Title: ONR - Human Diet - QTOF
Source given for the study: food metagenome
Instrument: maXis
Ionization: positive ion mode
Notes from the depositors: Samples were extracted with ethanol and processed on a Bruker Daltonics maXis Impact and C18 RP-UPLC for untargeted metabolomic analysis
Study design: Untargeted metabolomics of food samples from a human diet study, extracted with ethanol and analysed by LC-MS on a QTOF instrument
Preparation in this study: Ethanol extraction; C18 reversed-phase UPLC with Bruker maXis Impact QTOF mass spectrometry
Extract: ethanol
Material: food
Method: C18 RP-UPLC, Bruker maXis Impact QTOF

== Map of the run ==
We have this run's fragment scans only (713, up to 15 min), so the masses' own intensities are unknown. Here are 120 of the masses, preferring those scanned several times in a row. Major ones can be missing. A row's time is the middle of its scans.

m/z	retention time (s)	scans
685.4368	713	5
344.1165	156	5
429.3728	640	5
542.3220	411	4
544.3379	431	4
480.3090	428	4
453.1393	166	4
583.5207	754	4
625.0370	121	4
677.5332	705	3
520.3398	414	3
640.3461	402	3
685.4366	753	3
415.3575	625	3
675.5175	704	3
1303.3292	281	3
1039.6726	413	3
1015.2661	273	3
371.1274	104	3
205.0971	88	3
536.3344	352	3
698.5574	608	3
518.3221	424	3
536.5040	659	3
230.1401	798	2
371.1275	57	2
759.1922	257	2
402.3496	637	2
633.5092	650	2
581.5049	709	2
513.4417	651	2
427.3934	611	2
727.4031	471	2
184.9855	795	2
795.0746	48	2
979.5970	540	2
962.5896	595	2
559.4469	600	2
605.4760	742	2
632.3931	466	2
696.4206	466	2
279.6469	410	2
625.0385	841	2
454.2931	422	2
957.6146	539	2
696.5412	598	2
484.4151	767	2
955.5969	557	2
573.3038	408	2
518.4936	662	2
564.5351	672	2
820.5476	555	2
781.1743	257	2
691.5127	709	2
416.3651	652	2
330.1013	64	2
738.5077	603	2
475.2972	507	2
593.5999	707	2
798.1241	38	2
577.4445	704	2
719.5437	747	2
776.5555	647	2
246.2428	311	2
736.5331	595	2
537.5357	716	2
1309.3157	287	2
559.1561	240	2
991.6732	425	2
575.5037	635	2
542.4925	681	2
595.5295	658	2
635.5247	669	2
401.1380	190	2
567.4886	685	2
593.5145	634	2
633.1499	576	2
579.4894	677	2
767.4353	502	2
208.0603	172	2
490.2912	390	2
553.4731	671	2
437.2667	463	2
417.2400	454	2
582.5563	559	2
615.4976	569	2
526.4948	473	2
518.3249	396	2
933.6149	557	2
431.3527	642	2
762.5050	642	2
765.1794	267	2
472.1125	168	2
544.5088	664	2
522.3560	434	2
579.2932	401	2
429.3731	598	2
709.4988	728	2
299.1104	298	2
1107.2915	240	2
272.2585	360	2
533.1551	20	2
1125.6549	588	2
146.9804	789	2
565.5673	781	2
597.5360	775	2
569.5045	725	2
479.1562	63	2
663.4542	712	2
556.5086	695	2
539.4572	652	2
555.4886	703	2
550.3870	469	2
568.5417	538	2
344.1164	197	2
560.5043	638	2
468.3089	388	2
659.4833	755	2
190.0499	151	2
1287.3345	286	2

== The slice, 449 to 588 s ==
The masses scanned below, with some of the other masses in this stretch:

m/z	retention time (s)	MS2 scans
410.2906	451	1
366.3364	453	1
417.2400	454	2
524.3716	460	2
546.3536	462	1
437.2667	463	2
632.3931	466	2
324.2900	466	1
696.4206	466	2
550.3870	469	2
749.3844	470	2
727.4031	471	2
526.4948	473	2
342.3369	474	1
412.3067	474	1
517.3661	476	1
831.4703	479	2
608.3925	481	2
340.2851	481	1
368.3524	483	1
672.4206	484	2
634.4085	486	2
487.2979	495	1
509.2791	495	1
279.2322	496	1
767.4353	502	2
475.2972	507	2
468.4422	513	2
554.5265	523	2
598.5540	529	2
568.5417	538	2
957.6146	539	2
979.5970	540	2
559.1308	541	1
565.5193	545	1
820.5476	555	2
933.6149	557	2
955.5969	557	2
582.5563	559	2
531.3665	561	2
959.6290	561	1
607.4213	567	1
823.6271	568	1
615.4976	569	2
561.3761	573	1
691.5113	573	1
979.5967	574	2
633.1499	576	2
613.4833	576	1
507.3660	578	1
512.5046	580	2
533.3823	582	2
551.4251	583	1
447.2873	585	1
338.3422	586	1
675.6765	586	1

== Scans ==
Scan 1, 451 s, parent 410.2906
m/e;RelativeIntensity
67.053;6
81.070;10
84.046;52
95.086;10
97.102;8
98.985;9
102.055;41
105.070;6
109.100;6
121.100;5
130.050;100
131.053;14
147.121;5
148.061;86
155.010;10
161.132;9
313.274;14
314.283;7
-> Fragment formulas: 313.274 C19H37O3+, 148.061 C5H10NO4+, 130.050 C5H8NO3+, 102.055 C4H8NO2+. Likely formula C23H39NO5 ([M+H]+, ion C23H40NO5+). Confidence 0.96.

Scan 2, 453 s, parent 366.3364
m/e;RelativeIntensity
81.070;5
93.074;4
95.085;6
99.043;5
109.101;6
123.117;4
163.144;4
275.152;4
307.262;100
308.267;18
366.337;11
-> Fragment formulas: 307.262 C20H35O2+, 109.101 C8H13+, 95.085 C7H11+, 81.070 C6H9+. Likely formula C23H44NO2 ([M]+, ion C23H44NO2+). Confidence 0.90.

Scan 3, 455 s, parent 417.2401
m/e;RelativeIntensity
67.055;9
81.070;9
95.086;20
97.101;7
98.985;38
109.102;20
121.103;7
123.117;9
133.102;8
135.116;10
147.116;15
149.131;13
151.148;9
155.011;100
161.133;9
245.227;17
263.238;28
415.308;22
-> Ion formula probably C21H38O6P+. Confidence 0.64.
Ranked candidates for C21H37O6P [M+H]+:
  CPA(18:2(9Z,12Z)/0:0), CCCCCC=CCC=CCCCCCCCC(=O)OCC1COP(=O)(O)O1: 0.43
  something else: 0.57

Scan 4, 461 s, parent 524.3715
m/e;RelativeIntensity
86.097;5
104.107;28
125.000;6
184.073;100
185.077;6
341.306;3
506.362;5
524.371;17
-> Fragments: 184.073 C5H15NO4P+, 104.107 C5H14NO+. Fragments are those of a lysophosphatidylcholine. Mass fits LPC 18:0, C26H54NO7P, as [M+H]+. Branching and the place of the chain on the backbone are not determined.

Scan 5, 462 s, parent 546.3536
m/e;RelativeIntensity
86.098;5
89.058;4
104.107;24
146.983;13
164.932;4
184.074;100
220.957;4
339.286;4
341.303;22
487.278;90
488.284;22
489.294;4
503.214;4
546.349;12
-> Appears at about the same time as scan 4, and the two masses fit one molecule, C26H54NO7P, as [M+H]+ there and [M+Na]+ here. So this ion is probably C26H54NNaO7P+.

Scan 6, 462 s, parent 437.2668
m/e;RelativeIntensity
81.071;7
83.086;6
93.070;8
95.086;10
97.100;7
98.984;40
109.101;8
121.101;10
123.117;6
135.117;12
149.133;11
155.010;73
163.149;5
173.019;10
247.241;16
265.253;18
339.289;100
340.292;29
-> Peaks explained: 339.289 C21H39O3+, 155.010 C3H8O5P+, 98.984 H4O4P+. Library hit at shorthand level: LPA 18:1 | C21H41O7P | [M+H]+.

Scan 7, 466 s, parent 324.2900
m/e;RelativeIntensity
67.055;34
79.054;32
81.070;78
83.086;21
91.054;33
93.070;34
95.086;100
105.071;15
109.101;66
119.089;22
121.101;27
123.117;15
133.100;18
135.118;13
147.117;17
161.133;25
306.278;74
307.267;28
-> Fragments: 306.278 C20H36NO+, 109.101 C8H13+, 95.086 C7H11+, 81.070 C6H9+. Ion formula C20H38NO2+; adduct and structure open. Confidence 1.00.

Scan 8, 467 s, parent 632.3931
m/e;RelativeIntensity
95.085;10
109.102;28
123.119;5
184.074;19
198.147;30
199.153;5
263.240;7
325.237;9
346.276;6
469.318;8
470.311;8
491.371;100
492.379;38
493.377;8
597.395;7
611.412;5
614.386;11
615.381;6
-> Ion formula C32H59NO9P+; adduct and structure open.

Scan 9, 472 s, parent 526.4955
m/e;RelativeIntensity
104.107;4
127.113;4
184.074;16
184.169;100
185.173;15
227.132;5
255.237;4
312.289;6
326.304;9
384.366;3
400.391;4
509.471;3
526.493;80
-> Ion formula probably C31H64N3O3+. A better scan would help confirm this. Confidence 0.69.

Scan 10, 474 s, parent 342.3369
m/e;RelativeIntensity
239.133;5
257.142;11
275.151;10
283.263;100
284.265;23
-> Ion formula C21H44NO2+; adduct and structure open. Confidence 0.99. Likely class: Organonitrogen compounds.

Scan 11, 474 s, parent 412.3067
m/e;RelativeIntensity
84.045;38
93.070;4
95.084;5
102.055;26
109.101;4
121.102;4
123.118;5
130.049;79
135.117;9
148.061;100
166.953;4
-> Assigned ions: 148.061 C5H10NO4+, 130.049 C5H8NO3+, 102.055 C4H8NO2+, 84.045 C4H6NO+. A weak lead: FA 18:1 amide of glutamic acid, C23H41NO5, [M+H]+. Confidence 0.52.

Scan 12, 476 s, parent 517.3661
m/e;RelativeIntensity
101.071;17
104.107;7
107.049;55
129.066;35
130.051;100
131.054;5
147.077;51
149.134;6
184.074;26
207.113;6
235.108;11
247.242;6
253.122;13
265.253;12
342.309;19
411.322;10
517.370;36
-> By mass alone: 129.066 C5H9N2O2+, 107.049 C7H7O+, 104.107 C5H14NO+, 101.071 C4H9N2O+. No formula scored well. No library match.

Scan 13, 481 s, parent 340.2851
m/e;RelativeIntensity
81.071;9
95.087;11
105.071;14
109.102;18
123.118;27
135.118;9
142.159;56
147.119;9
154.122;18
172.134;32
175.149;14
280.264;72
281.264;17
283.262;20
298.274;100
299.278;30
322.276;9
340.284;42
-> Neutral losses: C2H2O to 298.274, C2H4O2 to 280.264. Ranked ion formulas (unconfirmed): C20H38NO3+, score 0.93. If right, neutral C20H37NO3, [M+H]+. If C20H38NO3+: fragment formulas: 298.274 C18H36NO2+, 280.264 C18H34NO+, 172.134 C9H18NO2+, 142.159 C9H20N+. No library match.

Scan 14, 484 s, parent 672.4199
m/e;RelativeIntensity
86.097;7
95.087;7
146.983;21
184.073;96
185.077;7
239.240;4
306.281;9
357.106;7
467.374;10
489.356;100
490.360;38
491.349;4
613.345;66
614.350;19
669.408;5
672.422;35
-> Assigned ions: 613.345 C30H55NaO9P+, 467.374 C28H51O5+, 357.106 C14H23NaO7P+, 146.983 C2H5NaO4P+. Ion formula C33H64NNaO9P+; adduct and structure open. Confidence 0.99.

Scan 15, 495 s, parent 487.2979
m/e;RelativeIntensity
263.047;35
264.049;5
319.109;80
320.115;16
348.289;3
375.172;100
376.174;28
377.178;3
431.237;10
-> Assigned product ions: 375.172 C21H28O4P+, 319.109 C17H20O4P+, 263.047 C13H12O4P+. [M+H]+ of C29H43O4P; best candidate, uncertain: CC(C)(C)c1cc2c(c(C(C)(C)C)c1)OP(=O)(O)Oc1c(cc(C(C)(C)C)cc1C(C)(C)C)C2. Confidence 0.58.
Ranked candidates for C29H43O4P [M+H]+:
  CC(C)(C)c1cc2c(c(C(C)(C)C)c1)OP(=O)(O)Oc1c(cc(C(C)(C)C)cc1C(C)(C)C)C2: 0.58
  something else: 0.42

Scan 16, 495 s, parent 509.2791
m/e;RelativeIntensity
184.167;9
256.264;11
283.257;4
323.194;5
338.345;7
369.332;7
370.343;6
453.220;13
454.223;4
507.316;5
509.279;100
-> Appears at about the same time as scan 15, and together they fit one molecule, C29H43O4P, as [M+H]+ there and [M+Na]+ here. That would make the ion C29H43NaO4P+.

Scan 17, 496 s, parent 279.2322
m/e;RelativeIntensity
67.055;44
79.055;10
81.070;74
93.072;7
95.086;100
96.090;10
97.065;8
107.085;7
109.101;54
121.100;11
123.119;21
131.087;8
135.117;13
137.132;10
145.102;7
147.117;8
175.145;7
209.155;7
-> Fragments: 137.132 C10H17+, 135.117 C10H15+, 109.101 C8H13+, 95.086 C7H11+, 81.070 C6H9+, 67.055 C5H7+. Ion formula C18H31O2+; adduct and structure open. Confidence 1.00.

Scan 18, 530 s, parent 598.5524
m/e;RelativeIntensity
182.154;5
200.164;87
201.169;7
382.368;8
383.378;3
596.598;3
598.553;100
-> Fragments: 382.368 C24H48NO2+, 200.164 C11H22NO2+, 182.154 C11H20NO+. Ion formula probably C35H72N3O4+. Confidence 0.50.

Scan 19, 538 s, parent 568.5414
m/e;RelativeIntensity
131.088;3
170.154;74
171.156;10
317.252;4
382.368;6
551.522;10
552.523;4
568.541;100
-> By mass alone: 170.154 C10H20NO+. Ranked ion formulas (unconfirmed): C34H70N3O3+, score 0.23. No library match.

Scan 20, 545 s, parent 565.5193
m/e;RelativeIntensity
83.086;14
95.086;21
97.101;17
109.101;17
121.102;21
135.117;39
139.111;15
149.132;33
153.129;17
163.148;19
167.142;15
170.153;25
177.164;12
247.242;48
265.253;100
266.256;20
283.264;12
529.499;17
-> Fragments: 265.253 C18H33O+, 247.242 C18H31+, 149.132 C11H17+, 135.117 C10H15+. Ion formula C36H69O4+; adduct and structure open. Confidence 1.00. Likely class: Fatty Acyls.

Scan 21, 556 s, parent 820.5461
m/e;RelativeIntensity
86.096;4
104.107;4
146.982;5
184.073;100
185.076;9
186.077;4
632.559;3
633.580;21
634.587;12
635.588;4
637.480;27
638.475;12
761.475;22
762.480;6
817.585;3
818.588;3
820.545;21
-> Assigned product ions: 761.475 C41H71NaO9P+, 146.982 C2H5NaO4P+, 104.107 C5H14NO+, 86.096 C5H12N+. Ion formula C44H80NNaO9P+; adduct and structure open. Confidence 0.92.

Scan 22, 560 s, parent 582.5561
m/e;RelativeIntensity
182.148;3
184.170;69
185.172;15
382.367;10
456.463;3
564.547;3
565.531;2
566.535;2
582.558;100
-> Ranked ion formulas (unconfirmed): C35H72N3O3+, score 0.73. If right, neutral C35H71N3O3, [M+H]+. If C35H72N3O3+: fragment formulas: 564.547 C35H70N3O2+, 382.367 C24H48NO2+, 184.170 C11H22NO+. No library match.

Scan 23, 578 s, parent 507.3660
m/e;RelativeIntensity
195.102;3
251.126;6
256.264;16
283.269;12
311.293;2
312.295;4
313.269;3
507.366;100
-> Ion formula probably C28H52NaO6+. This spectrum alone may not be enough to confirm it.

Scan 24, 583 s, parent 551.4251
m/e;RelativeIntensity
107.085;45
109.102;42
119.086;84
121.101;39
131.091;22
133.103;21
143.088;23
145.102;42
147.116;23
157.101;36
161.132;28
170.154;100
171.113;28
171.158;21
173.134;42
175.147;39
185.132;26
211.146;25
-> Peaks explained: 175.147 C13H19+, 157.101 C12H13+, 145.102 C11H13+, 121.101 C9H13+, 119.086 C9H11+, 107.085 C8H11+. Ion formula probably C40H55O+.

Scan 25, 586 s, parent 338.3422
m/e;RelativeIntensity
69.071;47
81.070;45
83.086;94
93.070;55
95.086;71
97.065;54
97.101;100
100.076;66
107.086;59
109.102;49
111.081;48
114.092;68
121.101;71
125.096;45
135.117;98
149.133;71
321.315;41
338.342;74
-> Peaks explained: 135.117 C10H15+, 97.101 C7H13+, 95.086 C7H11+, 83.086 C6H11+. Ion formula C22H44NO+; adduct and structure open. Confidence 1.00.

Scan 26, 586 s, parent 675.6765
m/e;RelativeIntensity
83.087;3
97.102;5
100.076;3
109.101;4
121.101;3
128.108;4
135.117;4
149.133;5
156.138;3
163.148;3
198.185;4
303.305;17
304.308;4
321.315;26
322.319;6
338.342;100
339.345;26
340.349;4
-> Peaks explained: 338.342 C22H44NO+, 321.315 C22H41O+, 303.305 C22H39+, 149.133 C11H17+. Ion formula C44H87N2O2+; adduct and structure open. Confidence 0.99. Likely class: Fatty Acyls.

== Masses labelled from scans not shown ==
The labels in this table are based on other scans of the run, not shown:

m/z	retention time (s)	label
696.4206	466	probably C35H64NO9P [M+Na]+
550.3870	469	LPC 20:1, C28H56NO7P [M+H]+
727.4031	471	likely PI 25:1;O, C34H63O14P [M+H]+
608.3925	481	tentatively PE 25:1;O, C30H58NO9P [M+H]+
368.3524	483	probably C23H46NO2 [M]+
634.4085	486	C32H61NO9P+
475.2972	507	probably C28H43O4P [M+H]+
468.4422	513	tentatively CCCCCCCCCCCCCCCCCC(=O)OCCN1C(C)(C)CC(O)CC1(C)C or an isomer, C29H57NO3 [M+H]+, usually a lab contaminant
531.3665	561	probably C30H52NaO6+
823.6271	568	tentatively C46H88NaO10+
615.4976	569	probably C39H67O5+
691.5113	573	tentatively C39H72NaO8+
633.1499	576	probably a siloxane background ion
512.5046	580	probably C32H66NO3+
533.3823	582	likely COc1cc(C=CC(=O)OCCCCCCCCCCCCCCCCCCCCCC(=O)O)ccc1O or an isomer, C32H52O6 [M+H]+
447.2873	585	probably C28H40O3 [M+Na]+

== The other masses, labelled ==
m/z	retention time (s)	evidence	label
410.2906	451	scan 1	probably C23H39NO5 [M+H]+
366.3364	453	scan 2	probably C23H44NO2 [M]+
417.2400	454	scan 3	tentatively C21H38O6P+
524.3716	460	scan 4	LPC 18:0, C26H54NO7P [M+H]+
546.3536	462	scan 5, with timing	probably [M+Na]+ of the molecule that gives 524.3716 (LPC 18:0)
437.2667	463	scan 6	putatively LPA 18:1, C21H41O7P [M+H]+
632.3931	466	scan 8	probably C32H59NO9P+
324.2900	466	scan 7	C20H38NO2+
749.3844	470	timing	probably [M+Na]+ of the molecule that gives 727.4031 (likely PI 25:1;O)
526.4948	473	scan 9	tentatively C31H64N3O3+
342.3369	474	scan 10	C21H44NO2+
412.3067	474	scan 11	tentatively FA 18:1 amide of glutamic acid, C23H41NO5 [M+H]+
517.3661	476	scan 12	not assigned
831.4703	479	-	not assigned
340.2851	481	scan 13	not assigned
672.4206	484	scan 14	C33H64NNaO9P+
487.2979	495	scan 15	tentatively CC(C)(C)c1cc2c(c(C(C)(C)C)c1)OP(=O)(O)Oc1c(cc(C(C)(C)C)cc1C(C)(C)C)C2, C29H43O4P [M+H]+, usually a lab contaminant
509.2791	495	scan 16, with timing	probably [M+Na]+ of the molecule that gives 487.2979 (C29H43O4P), usually a lab contaminant
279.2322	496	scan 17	C18H31O2+
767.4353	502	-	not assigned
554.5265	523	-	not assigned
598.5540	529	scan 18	tentatively C35H72N3O4+
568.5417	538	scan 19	not assigned
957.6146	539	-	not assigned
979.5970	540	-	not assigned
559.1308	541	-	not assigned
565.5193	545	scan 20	C36H69O4+
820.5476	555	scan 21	C44H80NNaO9P+
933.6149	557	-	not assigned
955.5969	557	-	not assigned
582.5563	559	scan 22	not assigned
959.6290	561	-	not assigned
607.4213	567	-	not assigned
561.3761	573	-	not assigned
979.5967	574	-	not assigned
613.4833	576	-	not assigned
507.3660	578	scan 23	tentatively C28H52NaO6+
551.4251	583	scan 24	tentatively C40H55O+
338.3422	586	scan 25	C22H44NO+
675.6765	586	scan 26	C44H87N2O2+

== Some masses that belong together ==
- At 460 s, 2 masses probably come from one molecule, LPC 18:0 (C26H54NO7P): 524.3716 [M+H]+ and 546.3536 [M+Na]+.
- At 471 s, 2 masses probably come from one molecule, likely PI 25:1;O (C34H63O14P): 727.4031 [M+H]+ and 749.3844 [M+Na]+.
- At 495 s, 2 masses probably come from one molecule, tentatively CC(C)(C)c1cc2c(c(C(C)(C)C)c1)OP(=O)(O)Oc1c(cc(C(C)(C)C)cc1C(C)(C)C)C2 (C29H43O4P), usually a lab contaminant: 487.2979 [M+H]+ and 509.2791 [M+Na]+.